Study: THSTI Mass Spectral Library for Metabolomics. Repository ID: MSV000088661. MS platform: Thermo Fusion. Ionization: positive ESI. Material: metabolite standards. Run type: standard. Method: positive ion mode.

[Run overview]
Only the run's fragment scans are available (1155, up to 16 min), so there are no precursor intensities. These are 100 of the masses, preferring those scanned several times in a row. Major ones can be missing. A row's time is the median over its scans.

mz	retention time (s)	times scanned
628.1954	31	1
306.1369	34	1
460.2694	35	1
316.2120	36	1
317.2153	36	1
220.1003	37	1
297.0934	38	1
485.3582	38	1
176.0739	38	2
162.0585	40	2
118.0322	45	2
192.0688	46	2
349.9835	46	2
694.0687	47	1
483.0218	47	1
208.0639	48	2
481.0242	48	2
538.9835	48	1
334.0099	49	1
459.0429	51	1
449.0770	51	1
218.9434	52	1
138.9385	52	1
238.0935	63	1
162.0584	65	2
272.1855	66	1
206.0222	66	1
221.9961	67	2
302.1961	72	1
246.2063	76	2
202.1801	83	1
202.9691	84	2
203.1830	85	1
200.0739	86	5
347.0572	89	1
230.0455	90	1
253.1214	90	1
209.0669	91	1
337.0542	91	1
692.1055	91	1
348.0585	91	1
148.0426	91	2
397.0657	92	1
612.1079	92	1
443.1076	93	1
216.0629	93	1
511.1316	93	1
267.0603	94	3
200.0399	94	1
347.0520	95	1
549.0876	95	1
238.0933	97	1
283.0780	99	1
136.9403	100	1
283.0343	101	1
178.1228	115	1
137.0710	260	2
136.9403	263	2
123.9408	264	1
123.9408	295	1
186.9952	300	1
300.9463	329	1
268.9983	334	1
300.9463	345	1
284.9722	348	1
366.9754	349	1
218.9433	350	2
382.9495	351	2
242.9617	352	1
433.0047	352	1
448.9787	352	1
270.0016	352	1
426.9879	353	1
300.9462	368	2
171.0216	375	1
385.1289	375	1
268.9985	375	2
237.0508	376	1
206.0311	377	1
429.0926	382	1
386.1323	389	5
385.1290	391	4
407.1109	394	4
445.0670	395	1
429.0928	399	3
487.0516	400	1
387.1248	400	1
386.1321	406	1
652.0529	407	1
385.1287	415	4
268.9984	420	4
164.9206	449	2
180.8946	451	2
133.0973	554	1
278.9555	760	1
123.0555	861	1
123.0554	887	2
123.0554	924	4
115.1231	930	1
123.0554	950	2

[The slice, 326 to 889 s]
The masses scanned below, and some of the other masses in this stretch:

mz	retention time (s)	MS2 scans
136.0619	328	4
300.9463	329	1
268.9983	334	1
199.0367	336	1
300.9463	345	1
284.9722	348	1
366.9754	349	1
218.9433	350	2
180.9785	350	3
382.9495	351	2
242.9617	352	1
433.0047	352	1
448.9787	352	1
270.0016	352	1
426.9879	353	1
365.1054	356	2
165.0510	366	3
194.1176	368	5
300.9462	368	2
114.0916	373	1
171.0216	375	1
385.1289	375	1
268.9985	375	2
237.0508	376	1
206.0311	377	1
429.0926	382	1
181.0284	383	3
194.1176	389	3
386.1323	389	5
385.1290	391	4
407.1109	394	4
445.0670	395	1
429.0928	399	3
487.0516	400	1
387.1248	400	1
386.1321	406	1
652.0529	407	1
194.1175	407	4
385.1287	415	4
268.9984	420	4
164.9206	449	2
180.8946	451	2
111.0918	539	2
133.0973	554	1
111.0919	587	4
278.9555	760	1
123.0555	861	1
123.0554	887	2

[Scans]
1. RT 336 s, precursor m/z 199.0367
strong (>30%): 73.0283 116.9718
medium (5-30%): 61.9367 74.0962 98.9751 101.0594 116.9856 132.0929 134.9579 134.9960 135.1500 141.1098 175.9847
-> Precursor loses H3PO4 to 101.0594. Low-mass fragments fit 101.0594 C5H9O2+, 73.0283 C3H5O2+.

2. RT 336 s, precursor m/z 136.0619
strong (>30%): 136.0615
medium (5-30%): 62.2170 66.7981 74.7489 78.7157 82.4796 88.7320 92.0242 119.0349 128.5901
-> The ion is C5H6N5+.

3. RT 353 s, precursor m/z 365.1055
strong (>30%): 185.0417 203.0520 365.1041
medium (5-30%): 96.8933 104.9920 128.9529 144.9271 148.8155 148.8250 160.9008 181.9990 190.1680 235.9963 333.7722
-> Assigned ions: 203.0520 C6H12NaO6+, 185.0417 C6H10NaO5+. Ion C12H22NaO11+, likely [M+Na]+ of C12H22O11; structure open.

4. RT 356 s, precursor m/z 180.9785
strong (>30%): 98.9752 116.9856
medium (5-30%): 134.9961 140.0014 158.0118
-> Likely inorganic or metal-containing ion.

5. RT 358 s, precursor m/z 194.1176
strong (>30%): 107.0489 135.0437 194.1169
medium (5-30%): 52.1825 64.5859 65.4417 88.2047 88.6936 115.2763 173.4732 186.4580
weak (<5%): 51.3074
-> Assigned product ions: 135.0437 C8H7O2+, 107.0489 C7H7O+. The ion is C11H16NO2+.

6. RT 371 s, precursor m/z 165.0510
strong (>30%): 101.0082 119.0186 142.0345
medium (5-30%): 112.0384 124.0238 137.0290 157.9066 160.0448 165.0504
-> Reads as magnesium adduct ion (MgC6H9N2O2+).

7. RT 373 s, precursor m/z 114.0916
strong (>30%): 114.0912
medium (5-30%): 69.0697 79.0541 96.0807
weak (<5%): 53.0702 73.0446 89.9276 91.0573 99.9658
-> Fragment formulas: 96.0807 C6H10N+, 79.0541 C6H7+, 69.0697 C5H9+. [M+H]+ of C6H11NO; a weak lead is Caprolactam, OC1=NCCCCC1 or something close to it.
Possible structures for C6H11NO [M+H]+ (probability): Caprolactam, OC1=NCCCCC1, p=0.30; 2-iminocyclohexan-1-ol, N=C1CCCCC1O, p=0.06; 4-aminocyclohex-3-en-1-ol, NC1=CCC(O)CC1, p=0.05; Cyclohexanone oxime, ON=C1CCCCC1, p=0.05; not listed, p=0.54

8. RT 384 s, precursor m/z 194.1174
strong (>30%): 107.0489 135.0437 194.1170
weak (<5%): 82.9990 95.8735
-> Peaks explained: 135.0437 C8H7O2+, 107.0489 C7H7O+. The ion is C11H16NO2+.

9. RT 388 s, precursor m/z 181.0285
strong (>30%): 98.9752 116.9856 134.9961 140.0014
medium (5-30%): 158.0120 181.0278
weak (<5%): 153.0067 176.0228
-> Reads as calcium adduct ion (CaC6H9N2O2+).

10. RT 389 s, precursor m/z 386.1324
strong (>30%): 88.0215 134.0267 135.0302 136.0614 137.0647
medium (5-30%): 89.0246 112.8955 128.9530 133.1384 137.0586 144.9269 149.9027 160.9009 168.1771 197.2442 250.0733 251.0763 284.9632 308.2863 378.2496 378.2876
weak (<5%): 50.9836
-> Likely S-adenosylhomocysteine, Nc1ncnc2c1ncn2C1OC(CSCCC(N)C(=O)O)C(O)C1O (C14H20N6O5S, [M+H]+). The selected precursor is its M+1 isotope peak.

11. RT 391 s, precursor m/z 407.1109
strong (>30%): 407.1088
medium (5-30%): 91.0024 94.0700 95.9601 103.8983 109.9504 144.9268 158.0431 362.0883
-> The ion is C14H20N6NaO5S+. A better scan would help confirm this.

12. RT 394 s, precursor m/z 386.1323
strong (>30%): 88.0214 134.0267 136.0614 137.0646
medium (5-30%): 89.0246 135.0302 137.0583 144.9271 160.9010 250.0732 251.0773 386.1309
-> Likely S-adenosylhomocysteine, Nc1ncnc2c1ncn2C1OC(CSCCC(N)C(=O)O)C(O)C1O (C14H20N6O5S, [M+H]+). The selected precursor is its M+1 isotope peak.

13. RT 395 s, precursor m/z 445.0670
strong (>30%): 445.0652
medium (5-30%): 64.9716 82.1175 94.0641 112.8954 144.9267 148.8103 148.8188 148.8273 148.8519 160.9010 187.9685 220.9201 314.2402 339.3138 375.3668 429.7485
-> Likely inorganic or metal-containing ion.

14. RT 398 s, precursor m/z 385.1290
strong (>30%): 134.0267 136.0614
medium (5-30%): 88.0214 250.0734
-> Fragments: 134.0267 C4H8NO2S+, 88.0214 C3H6NS+. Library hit: S-adenosylhomocysteine; C14H20N6O5S; [M+H]+; Nc1ncnc2c1ncn2C1OC(CSCCC(N)C(=O)O)C(O)C1O.

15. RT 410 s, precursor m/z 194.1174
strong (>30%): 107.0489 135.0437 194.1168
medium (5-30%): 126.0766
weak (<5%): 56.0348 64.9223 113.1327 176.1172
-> The ion is C11H16NO2+.

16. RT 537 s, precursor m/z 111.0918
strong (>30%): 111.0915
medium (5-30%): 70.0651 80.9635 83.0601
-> Fragment formulas: 83.0601 C4H7N2+, 70.0651 C4H8N+. The ion is C6H11N2+.

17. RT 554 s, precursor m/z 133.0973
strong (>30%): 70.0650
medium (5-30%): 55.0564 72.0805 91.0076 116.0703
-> Fragment formulas: 116.0703 C5H10NO2+, 72.0805 C4H10N+, 70.0650 C4H8N+. Ion C5H13N2O2+, likely [M+H]+ of C5H12N2O2; structure open. Likely class: Carboxylic acids and derivatives.

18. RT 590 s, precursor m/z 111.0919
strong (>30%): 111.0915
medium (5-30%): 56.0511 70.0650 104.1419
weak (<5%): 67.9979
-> The ion is C6H11N2+.

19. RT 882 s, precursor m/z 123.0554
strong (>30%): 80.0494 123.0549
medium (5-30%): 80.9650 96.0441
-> Assigned ions: 96.0441 C5H6NO+, 80.0494 C5H6N+. Ion C6H7N2O+, likely [M+H]+ of C6H6N2O; structure open.
Possible structures for C6H6N2O [M+H]+ (probability): Nicotinamide, NC(=O)c1cccnc1, p=0.49; Isonicotinamide, NC(=O)c1ccncc1, p=0.22; not listed, p=0.29

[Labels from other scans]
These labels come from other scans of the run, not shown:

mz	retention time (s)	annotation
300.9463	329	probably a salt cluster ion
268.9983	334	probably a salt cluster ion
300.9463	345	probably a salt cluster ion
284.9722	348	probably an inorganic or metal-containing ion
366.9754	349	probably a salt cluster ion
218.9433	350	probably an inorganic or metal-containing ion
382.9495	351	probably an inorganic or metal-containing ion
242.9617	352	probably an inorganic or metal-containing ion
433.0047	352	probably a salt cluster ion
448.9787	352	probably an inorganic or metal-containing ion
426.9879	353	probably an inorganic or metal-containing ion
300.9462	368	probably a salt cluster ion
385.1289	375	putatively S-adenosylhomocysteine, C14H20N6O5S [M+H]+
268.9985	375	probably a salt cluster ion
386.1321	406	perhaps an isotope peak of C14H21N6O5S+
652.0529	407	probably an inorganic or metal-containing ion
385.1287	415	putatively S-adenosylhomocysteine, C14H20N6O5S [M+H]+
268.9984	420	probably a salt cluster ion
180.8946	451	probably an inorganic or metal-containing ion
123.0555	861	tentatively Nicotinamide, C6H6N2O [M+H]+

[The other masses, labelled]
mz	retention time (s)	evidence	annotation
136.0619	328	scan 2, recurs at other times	probably C5H6N5+ (perhaps background, or a peak's tail)
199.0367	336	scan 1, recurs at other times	unlabelled (perhaps background, or a peak's tail)
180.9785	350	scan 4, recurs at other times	probably an inorganic or metal-containing ion (perhaps background, or a peak's tail)
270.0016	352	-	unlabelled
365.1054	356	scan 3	probably C12H22O11 [M+Na]+
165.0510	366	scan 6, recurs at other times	probably a magnesium adduct ion (perhaps background, or a peak's tail)
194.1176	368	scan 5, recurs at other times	C11H16NO2+ (perhaps background, or a peak's tail)
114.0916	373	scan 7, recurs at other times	tentatively Caprolactam or an isomer, C6H11NO [M+H]+, usually a lab contaminant (perhaps background, or a peak's tail)
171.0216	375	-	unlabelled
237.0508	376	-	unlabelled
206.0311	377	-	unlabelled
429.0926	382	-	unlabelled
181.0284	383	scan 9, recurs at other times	probably a calcium adduct ion (perhaps background, or a peak's tail)
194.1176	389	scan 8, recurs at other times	C11H16NO2+ (perhaps background, or a peak's tail)
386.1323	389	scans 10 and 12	perhaps an isotope peak of C14H21N6O5S+
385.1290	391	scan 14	putatively S-adenosylhomocysteine, C14H20N6O5S [M+H]+
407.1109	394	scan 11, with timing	probably [M+Na]+ of the molecule that gives 385.1290 (putatively S-adenosylhomocysteine)
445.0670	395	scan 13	probably an inorganic or metal-containing ion
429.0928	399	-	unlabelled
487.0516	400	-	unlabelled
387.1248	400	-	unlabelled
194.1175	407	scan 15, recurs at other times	C11H16NO2+ (perhaps background, or a peak's tail)
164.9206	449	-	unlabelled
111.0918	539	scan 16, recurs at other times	C6H11N2+ (perhaps background, or a peak's tail)
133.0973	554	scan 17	probably C5H12N2O2 [M+H]+
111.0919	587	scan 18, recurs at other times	C6H11N2+ (perhaps background, or a peak's tail)
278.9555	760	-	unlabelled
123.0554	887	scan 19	probably C6H6N2O [M+H]+

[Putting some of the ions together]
- At 391 s, 2 masses probably come from one molecule, putatively S-adenosylhomocysteine (C14H20N6O5S): 385.1290 [M+H]+ and 407.1109 [M+Na]+.